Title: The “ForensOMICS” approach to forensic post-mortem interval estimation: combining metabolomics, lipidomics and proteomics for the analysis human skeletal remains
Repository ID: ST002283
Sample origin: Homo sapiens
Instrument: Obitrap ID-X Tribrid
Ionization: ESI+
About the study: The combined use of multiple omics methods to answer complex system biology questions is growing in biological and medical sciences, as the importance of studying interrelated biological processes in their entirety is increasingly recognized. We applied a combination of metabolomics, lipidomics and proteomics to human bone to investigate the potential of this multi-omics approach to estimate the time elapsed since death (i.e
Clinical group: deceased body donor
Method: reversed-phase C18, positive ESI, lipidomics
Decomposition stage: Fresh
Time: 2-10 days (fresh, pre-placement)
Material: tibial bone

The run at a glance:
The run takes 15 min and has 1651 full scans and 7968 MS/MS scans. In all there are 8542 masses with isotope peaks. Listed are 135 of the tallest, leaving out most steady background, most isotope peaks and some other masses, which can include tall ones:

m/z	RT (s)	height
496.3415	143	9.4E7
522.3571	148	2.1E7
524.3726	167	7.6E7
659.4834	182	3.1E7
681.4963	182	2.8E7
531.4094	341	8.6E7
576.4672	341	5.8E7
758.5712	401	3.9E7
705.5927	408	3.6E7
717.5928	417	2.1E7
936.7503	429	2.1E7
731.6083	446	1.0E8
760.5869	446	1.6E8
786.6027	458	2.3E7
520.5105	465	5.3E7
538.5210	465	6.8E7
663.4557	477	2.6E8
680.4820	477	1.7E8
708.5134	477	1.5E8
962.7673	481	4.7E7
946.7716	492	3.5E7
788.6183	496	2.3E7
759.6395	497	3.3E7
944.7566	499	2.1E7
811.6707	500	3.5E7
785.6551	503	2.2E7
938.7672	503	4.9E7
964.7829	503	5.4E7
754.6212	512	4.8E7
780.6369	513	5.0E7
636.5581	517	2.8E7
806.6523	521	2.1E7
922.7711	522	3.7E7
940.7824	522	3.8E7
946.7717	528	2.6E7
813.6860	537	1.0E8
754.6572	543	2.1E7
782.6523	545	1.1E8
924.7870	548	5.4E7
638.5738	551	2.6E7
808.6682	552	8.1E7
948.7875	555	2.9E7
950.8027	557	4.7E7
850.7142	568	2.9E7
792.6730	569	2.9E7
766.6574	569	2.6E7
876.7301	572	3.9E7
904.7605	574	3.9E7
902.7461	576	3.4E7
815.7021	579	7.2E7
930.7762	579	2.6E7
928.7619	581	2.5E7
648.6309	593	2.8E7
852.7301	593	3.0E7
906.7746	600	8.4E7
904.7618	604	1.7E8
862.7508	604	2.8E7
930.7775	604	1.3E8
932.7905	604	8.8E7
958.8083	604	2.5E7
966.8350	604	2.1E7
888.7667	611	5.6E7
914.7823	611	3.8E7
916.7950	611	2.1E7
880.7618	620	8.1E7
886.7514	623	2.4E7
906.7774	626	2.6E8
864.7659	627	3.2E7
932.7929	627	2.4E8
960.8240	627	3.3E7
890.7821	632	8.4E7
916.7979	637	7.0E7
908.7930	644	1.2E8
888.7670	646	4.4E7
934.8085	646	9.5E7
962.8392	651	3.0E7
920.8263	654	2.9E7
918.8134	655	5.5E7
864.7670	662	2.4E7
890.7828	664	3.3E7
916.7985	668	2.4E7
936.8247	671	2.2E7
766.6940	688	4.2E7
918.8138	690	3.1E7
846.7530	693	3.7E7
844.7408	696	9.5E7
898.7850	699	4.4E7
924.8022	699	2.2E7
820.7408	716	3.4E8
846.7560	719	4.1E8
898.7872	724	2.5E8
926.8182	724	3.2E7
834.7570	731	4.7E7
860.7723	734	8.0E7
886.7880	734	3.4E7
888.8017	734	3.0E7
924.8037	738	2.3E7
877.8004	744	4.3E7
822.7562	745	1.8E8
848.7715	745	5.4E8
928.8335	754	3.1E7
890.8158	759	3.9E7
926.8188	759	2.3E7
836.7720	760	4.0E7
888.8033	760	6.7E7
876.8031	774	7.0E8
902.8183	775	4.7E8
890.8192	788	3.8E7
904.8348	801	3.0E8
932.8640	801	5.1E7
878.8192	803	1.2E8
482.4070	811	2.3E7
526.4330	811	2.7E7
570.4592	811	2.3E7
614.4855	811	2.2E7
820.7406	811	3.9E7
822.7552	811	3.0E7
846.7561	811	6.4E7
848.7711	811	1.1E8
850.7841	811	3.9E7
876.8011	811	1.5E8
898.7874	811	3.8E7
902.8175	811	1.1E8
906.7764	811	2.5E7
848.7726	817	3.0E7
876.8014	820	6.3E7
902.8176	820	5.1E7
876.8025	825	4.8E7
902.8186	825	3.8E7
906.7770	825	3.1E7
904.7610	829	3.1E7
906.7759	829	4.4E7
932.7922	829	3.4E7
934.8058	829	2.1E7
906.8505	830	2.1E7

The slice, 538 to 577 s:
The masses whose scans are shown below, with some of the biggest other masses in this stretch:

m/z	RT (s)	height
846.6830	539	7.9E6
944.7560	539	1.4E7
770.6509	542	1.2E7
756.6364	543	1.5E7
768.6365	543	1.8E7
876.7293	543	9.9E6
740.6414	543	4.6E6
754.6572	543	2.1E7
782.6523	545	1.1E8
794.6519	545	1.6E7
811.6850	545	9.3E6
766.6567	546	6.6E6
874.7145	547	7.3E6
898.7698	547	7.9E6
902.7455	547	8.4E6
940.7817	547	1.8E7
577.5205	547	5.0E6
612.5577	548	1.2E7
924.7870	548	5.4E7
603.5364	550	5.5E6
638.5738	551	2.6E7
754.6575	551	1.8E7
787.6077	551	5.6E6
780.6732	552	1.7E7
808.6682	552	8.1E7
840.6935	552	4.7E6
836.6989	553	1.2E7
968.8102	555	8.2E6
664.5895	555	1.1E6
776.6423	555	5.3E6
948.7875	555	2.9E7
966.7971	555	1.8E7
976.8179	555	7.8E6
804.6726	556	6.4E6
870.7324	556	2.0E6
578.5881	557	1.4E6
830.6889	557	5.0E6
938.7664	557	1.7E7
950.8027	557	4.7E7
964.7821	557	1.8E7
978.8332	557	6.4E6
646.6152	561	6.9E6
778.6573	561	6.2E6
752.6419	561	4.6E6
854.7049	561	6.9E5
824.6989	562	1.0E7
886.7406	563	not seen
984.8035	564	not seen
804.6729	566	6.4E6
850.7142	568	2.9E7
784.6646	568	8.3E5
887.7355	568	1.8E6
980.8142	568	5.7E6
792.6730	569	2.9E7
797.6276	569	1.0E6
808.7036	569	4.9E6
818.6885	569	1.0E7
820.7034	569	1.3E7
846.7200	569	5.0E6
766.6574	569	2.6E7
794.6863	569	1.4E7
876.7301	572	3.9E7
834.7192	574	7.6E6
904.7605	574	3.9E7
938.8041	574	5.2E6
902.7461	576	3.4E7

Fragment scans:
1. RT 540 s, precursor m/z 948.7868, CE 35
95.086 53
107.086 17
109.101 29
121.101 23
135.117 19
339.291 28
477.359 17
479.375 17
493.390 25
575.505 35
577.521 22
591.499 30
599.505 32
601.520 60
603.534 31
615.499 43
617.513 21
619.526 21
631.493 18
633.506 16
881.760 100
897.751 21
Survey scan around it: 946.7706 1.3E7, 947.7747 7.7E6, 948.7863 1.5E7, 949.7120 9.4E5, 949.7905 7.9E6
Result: By mass alone: 109.101 C8H13+, 107.086 C8H11+, 95.086 C7H11+. Formula: undetermined. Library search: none.

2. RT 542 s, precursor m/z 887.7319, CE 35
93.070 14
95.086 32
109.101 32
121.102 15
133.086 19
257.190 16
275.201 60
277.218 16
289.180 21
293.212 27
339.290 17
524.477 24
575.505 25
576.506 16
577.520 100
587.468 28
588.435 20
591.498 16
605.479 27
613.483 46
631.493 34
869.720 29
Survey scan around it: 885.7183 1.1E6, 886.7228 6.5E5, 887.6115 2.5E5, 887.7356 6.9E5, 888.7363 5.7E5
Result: Losses from the precursor: H2O to 869.720. By mass alone: 133.086 C6H13O3+, 109.101 C8H13+, 95.086 C7H11+, 93.070 C7H9+. Commonly read as 133.086 (polyethylene glycol unit), though other structures fit. Formula: undetermined. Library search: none.

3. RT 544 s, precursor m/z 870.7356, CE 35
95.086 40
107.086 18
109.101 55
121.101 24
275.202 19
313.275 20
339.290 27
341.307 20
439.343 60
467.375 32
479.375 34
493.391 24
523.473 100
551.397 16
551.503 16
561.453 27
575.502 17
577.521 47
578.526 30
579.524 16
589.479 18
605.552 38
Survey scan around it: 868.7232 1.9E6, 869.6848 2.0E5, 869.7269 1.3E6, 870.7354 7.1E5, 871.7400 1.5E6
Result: By mass alone: 109.101 C8H13+, 107.086 C8H11+, 95.086 C7H11+. Formula: undetermined. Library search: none.

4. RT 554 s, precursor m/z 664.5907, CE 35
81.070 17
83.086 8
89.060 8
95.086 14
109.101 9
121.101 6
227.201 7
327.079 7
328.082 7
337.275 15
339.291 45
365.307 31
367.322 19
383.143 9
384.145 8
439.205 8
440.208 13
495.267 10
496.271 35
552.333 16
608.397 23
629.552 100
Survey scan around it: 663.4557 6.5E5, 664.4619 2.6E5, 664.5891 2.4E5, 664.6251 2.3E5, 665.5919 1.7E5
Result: Ion C41H78NO5+, likely [M+NH4]+ of C41H74O5; structure open. Likely class: Glycerolipids.
Peak formulas, by exact mass: 629.552: C41H73O4+ loss of H2O + NH3; 367.322: C23H43O3+; 365.307: C23H41O3+; 339.291: C21H39O3+; 337.275: C21H37O3+; 227.201: C14H27O2+; 109.101: C8H13+; 95.086: C7H11+; 83.086: C6H11+; 81.070: C6H9+

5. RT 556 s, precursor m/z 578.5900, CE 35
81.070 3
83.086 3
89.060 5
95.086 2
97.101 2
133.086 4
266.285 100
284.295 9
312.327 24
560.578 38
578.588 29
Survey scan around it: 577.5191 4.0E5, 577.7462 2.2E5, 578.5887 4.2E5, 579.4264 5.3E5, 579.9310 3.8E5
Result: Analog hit: Cer 38:0;O2 | [M+H]+ | delta -18.0106 | -H2O. (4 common, 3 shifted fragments) Ion formula C38H76NO2+. The formula is firmer than the structure.
Peak formulas, by exact mass: 578.588: C38H76NO2+ (precursor); 560.578: C38H74NO+ loss of H2O; 312.327: C20H42NO+; 284.295: C18H38NO+; 266.285: C18H36N+; 97.101: C7H13+; 95.086: C7H11+

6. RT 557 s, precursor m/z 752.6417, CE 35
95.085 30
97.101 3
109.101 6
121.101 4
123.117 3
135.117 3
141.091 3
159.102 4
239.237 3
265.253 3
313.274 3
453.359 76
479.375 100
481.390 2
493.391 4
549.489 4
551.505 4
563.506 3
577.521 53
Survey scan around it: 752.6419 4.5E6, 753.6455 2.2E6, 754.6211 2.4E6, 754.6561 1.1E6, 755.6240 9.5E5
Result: Tentative composition C45H86NO7+.
Peak formulas, by exact mass: 577.521: C37H69O4+; 479.375: C29H51O5+; 453.359: C27H49O5+; 159.102: C8H15O3+; 109.101: C8H13+; 95.085: C7H11+

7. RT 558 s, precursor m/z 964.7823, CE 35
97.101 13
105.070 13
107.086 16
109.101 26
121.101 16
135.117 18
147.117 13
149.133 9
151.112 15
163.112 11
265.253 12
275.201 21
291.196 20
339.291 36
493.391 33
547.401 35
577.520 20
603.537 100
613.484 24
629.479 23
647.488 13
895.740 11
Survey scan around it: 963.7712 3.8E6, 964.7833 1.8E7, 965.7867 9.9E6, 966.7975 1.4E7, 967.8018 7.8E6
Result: By mass alone: 163.112 C11H15O+, 151.112 C10H15O+, 149.133 C11H17+, 147.117 C11H15+, 109.101 C8H13+, 107.086 C8H11+, 105.070 C8H9+, 97.101 C7H13+. Formula: undetermined. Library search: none.

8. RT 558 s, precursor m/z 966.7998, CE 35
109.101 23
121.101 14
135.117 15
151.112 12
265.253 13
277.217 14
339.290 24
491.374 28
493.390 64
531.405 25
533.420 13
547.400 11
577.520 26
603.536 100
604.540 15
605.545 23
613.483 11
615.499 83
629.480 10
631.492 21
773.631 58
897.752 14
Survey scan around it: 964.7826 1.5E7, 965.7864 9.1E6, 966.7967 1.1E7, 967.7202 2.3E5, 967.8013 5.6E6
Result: By mass alone: 151.112 C10H15O+, 109.101 C8H13+. Formula: undetermined. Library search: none.

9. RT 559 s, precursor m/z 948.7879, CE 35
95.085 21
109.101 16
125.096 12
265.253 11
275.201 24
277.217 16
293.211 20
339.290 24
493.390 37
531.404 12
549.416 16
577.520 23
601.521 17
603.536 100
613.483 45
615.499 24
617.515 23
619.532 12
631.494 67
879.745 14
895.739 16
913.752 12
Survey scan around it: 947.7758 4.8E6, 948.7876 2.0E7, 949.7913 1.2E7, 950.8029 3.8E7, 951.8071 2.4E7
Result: Tentative composition C57H106NO9+.
Peak formulas, by exact mass: 913.752: C57H101O8+ loss of H2O + NH3; 895.739: C57H99O7+ loss of 2 H2O + NH3; 631.494: C39H67O6+; 619.532: C39H71O5+; 617.515: C39H69O5+; 615.499: C39H67O5+; 603.536: C39H71O4+; 601.521: C39H69O4+; 577.520: C37H69O4+; 549.416: C33H57O6+; 531.404: C33H55O5+; 493.390: C30H53O5+; 339.290: C21H39O3+; 293.211: C18H29O3+; 277.217: C18H29O2+; 275.201: C18H27O2+; 265.253: C18H33O+; 125.096: C8H13O+; 109.101: C8H13+; 95.085: C7H11+

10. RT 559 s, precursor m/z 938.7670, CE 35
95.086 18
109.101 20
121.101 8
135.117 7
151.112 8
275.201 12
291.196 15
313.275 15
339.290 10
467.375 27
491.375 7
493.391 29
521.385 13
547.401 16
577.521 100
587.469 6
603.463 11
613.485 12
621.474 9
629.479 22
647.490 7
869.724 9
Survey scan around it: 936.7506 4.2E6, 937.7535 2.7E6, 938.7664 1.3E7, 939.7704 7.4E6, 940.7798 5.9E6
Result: Tentative composition C55H104NO10+. This ion alone may not settle the call.
Peak formulas, by exact mass: 621.474: C37H65O7+; 577.521: C37H69O4+; 521.385: C31H53O6+; 493.391: C30H53O5+; 491.375: C30H51O5+; 467.375: C28H51O5+; 339.290: C21H39O3+; 313.275: C19H37O3+; 291.196: C18H27O3+; 275.201: C18H27O2+; 151.112: C10H15O+; 109.101: C8H13+; 95.086: C7H11+

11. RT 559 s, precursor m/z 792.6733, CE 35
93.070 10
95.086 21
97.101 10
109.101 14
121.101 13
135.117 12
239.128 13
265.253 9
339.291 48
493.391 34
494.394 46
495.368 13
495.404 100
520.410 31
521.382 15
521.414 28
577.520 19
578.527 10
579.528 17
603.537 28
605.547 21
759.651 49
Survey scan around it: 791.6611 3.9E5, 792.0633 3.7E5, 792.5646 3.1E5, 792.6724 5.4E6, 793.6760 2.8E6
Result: Tentative composition C48H90NO7+.
Peak formulas, by exact mass: 603.537: C39H71O4+; 577.520: C37H69O4+; 495.404: C30H55O5+; 495.368: C29H51O6+; 493.391: C30H53O5+; 339.291: C21H39O3+; 265.253: C18H33O+; 239.128: C13H19O4+; 109.101: C8H13+; 97.101: C7H13+; 95.086: C7H11+; 93.070: C7H9+

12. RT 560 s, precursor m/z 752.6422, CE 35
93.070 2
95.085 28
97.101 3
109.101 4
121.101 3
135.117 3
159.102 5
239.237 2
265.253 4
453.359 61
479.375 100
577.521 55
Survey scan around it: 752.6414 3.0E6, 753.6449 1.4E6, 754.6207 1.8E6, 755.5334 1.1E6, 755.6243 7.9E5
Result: Tentative composition C45H86NO7+.
Peak formulas, by exact mass: 577.521: C37H69O4+; 479.375: C29H51O5+; 453.359: C27H49O5+; 159.102: C8H15O3+; 109.101: C8H13+; 95.085: C7H11+

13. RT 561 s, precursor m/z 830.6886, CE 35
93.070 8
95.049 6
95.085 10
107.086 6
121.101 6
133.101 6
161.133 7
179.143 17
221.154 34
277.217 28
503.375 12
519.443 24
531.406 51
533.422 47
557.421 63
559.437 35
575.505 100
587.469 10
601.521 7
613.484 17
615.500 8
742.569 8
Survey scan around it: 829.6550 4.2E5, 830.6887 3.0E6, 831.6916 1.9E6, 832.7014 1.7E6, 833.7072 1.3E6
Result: Ion C51H92NO7+, likely [M+NH4]+ of C51H88O7; structure open. Likely class: Glycerolipids.
Peak formulas, by exact mass: 615.500: C39H67O5+; 613.484: C39H65O5+; 601.521: C39H69O4+; 587.469: C37H63O5+; 575.505: C37H67O4+; 559.437: C35H59O5+; 557.421: C35H57O5+; 533.422: C33H57O5+; 531.406: C33H55O5+; 519.443: C33H59O4+; 503.375: C31H51O5+; 277.217: C18H29O2+; 221.154: C14H21O2+; 179.143: C12H19O+; 161.133: C12H17+; 133.101: C10H13+; 107.086: C8H11+; 95.085: C7H11+; 95.049: C6H7O+; 93.070: C7H9+

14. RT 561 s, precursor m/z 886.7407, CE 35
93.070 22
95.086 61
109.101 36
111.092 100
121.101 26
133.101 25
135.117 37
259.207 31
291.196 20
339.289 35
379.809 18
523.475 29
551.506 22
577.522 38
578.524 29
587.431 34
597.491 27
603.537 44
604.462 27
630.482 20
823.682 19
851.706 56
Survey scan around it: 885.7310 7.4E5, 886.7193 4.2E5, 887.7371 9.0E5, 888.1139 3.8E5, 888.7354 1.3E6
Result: By mass alone: 133.101 C10H13+, 111.092 C6H11N2+, 109.101 C8H13+, 95.086 C7H11+, 93.070 C7H9+. Formula: undetermined. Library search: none.

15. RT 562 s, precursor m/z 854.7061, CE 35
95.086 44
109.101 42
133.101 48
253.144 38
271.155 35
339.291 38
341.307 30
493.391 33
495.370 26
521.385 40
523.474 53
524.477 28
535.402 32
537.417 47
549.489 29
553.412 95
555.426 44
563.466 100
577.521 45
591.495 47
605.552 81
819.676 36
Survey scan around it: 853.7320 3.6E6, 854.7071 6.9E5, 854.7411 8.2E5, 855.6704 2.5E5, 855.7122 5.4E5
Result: By mass alone: 133.101 C10H13+, 109.101 C8H13+, 95.086 C7H11+. Formula: undetermined. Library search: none. The spectrum may be mixed.

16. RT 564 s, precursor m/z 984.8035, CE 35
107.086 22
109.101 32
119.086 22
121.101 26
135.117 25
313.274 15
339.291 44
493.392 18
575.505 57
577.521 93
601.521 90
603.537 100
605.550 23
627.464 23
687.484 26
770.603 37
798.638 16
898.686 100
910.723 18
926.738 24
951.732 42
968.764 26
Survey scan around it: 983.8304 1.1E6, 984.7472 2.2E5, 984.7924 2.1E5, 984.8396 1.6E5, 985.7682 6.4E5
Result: Tentative composition C64H106NO6+. Likely class: Glycerolipids.
Peak formulas, by exact mass: 926.738: C61H98O6+•; 798.638: C53H84NO4+; 687.484: C44H65NO5+•; 627.464: C39H63O6+; 605.550: C39H73O4+; 603.537: C39H71O4+; 601.521: C39H69O4+; 577.521: C37H69O4+; 575.505: C37H67O4+; 493.392: C33H51NO2+•; 339.291: C24H37N+•; 313.274: C19H37O3+; 119.086: C9H11+; 109.101: C8H13+; 107.086: C8H11+

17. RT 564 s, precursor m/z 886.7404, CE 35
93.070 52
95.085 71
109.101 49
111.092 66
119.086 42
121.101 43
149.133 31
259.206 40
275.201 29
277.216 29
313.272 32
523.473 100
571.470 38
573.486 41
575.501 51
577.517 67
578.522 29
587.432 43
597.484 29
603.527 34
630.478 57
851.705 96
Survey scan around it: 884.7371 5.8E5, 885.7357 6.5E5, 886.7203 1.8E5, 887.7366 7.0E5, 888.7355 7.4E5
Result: Losses from the precursor: H2O + NH3 to 851.705. By mass alone: 149.133 C11H17+, 119.086 C9H11+, 111.092 C6H11N2+, 109.101 C8H13+, 95.085 C7H11+, 93.070 C7H9+. Formula: undetermined. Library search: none.

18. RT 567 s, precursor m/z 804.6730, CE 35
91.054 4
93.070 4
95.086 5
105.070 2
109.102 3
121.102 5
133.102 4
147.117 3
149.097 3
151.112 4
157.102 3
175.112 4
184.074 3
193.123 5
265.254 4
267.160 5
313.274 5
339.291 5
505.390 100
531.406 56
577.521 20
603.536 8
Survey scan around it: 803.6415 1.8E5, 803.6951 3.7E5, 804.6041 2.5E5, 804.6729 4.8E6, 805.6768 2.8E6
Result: Ion C49H90NO7+, likely [M+NH4]+ of C49H86O7; structure open.
Peak formulas, by exact mass: 603.536: C39H71O4+; 577.521: C37H69O4+; 531.406: C33H55O5+; 505.390: C31H53O5+; 339.291: C21H39O3+; 313.274: C19H37O3+; 267.160: C15H23O4+; 193.123: C12H17O2+; 175.112: C12H15O+; 95.086: C7H11+; 93.070: C7H9+

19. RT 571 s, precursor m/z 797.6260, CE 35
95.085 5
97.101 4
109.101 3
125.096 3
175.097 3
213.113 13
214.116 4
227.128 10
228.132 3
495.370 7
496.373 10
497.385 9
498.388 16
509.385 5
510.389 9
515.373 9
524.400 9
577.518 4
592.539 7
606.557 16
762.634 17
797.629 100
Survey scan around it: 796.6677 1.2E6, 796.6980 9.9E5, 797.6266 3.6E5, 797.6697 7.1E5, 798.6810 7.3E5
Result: Tentative composition C48H86NaO7+. The spectrum may be mixed.
Peak formulas, by exact mass: 797.629: C48H86NaO7+ (precursor); 509.385: C30H53O6+; 497.385: C29H53O6+; 495.370: C29H51O6+; 227.128: C12H19O4+; 213.113: C11H17O4+; 175.097: C8H15O4+; 125.096: C8H13O+; 109.101: C8H13+; 97.101: C7H13+; 95.085: C7H11+

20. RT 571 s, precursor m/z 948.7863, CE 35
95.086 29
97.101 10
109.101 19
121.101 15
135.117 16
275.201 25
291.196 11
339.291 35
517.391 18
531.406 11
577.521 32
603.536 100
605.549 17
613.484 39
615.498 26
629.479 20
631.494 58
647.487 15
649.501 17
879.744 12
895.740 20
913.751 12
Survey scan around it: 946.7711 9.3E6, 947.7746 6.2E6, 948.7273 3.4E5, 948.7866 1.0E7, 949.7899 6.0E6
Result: Tentative composition C57H106NO9+.
Peak formulas, by exact mass: 913.751: C57H101O8+ loss of H2O + NH3; 895.740: C57H99O7+ loss of 2 H2O + NH3; 647.487: C39H67O7+; 631.494: C39H67O6+; 615.498: C39H67O5+; 605.549: C39H73O4+; 603.536: C39H71O4+; 577.521: C37H69O4+; 531.406: C33H55O5+; 517.391: C32H53O5+; 339.291: C21H39O3+; 291.196: C18H27O3+; 275.201: C18H27O2+; 109.101: C8H13+; 97.101: C7H13+; 95.086: C7H11+

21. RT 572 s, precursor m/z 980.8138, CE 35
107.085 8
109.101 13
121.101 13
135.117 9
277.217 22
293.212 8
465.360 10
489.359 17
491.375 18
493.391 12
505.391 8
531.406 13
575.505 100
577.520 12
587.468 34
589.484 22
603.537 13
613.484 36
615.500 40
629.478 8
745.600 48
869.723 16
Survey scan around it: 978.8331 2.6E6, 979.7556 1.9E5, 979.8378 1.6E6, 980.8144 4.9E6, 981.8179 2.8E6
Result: By mass alone: 109.101 C8H13+, 107.085 C8H11+. Formula: undetermined. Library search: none.

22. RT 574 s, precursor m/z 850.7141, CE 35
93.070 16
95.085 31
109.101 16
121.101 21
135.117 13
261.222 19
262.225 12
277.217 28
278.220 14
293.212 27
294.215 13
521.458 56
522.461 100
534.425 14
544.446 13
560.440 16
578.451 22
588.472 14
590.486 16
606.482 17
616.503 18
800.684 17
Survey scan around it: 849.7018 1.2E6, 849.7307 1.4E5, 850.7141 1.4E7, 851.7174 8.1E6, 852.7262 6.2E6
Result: Tentative composition C51H96NO8+. A better scan would help confirm this.

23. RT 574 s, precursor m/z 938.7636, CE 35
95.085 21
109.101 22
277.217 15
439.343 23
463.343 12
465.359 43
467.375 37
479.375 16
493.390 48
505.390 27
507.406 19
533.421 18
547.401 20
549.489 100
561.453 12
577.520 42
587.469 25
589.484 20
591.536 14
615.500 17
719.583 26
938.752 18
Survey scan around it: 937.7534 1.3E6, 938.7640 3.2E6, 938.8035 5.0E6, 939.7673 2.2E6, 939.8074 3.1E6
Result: By mass alone: 109.101 C8H13+, 95.085 C7H11+. Formula: undetermined. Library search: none. The spectrum may be mixed.

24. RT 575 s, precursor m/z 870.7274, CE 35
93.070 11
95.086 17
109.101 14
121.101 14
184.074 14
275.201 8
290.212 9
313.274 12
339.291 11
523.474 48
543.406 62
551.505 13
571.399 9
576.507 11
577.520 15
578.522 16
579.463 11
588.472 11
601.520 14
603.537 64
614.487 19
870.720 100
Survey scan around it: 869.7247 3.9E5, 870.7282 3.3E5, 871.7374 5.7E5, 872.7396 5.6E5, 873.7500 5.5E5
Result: By mass alone: 109.101 C8H13+, 95.086 C7H11+, 93.070 C7H9+. Formula: undetermined. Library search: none.

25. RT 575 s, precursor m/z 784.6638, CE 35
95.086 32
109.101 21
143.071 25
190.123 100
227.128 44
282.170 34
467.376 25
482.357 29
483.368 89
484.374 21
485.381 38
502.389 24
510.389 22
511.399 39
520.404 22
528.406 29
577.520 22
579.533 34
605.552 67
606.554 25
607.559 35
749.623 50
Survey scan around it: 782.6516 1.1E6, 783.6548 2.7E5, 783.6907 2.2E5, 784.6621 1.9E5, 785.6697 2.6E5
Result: Losses from the precursor: H2O + NH3 to 749.623. By mass alone: 143.071 C7H11O3+, 109.101 C8H13+, 95.086 C7H11+. Formula: undetermined. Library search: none.

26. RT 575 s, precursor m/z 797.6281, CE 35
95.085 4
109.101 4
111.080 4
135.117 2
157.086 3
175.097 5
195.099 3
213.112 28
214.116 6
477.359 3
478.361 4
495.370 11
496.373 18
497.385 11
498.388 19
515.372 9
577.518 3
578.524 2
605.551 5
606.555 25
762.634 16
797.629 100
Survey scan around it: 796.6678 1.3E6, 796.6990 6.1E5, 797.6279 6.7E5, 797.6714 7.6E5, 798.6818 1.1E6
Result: Tentative composition C48H86NaO7+. The spectrum may be mixed.
Peak formulas, by exact mass: 797.629: C48H86NaO7+ (precursor); 605.551: C39H73O4+; 497.385: C29H53O6+; 495.370: C29H51O6+; 477.359: C29H49O5+; 213.112: C11H17O4+; 195.099: C9H16NaO3+; 175.097: C8H15O4+; 157.086: C8H13O3+; 111.080: C7H11O+; 109.101: C8H13+; 95.085: C7H11+

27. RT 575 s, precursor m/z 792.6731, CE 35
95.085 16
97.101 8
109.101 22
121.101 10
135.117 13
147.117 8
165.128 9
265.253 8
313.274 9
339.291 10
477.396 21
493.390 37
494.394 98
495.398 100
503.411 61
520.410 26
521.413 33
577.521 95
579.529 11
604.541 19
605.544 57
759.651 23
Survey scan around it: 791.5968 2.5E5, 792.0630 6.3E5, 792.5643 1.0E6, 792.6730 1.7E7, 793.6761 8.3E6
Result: Tentative composition C48H90NO7+.

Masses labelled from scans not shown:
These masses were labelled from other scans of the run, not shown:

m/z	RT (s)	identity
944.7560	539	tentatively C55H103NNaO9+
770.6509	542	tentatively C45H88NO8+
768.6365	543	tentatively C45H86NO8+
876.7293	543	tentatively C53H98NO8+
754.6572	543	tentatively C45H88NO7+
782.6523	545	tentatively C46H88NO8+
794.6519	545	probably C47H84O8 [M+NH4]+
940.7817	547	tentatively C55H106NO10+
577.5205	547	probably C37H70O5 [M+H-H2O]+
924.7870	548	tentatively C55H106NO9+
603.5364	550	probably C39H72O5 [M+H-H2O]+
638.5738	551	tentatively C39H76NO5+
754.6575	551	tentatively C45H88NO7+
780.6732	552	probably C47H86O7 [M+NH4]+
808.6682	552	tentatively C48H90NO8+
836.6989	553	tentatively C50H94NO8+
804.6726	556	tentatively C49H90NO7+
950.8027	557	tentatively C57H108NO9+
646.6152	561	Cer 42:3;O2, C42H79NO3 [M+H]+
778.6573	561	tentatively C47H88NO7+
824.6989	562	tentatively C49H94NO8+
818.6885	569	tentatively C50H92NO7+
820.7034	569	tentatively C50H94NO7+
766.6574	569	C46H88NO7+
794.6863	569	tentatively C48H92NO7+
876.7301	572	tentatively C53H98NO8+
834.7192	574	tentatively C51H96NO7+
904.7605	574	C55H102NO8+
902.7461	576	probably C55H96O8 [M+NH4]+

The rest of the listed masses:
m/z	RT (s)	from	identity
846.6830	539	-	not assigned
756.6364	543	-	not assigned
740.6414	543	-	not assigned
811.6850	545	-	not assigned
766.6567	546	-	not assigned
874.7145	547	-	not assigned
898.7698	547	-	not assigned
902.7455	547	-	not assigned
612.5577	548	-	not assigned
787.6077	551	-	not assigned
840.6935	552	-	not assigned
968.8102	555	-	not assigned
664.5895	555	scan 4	probably C41H74O5 [M+NH4]+
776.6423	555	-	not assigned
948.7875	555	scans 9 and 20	tentatively C57H106NO9+
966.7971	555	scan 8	not assigned
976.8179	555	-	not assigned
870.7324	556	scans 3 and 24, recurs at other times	not assigned (perhaps background, or a peak's tail)
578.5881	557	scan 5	C38H76NO2+
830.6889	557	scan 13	probably C51H88O7 [M+NH4]+
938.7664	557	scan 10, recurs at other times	tentatively C55H104NO10+ (perhaps background, or a peak's tail)
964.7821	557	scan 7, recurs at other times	not assigned (perhaps background, or a peak's tail)
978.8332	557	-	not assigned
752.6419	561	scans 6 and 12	tentatively C45H86NO7+
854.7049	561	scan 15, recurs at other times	not assigned (perhaps background, or a peak's tail)
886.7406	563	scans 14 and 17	not assigned
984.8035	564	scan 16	tentatively C64H106NO6+ (not in the survey scan, so doubtful)
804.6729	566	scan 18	probably C49H86O7 [M+NH4]+
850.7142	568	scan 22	tentatively C51H96NO8+
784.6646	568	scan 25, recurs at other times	not assigned (perhaps background, or a peak's tail)
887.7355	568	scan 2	not assigned
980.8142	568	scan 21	not assigned
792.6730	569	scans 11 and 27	tentatively C48H90NO7+
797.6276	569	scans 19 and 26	tentatively C48H86NaO7+ (the spectrum may be mixed)
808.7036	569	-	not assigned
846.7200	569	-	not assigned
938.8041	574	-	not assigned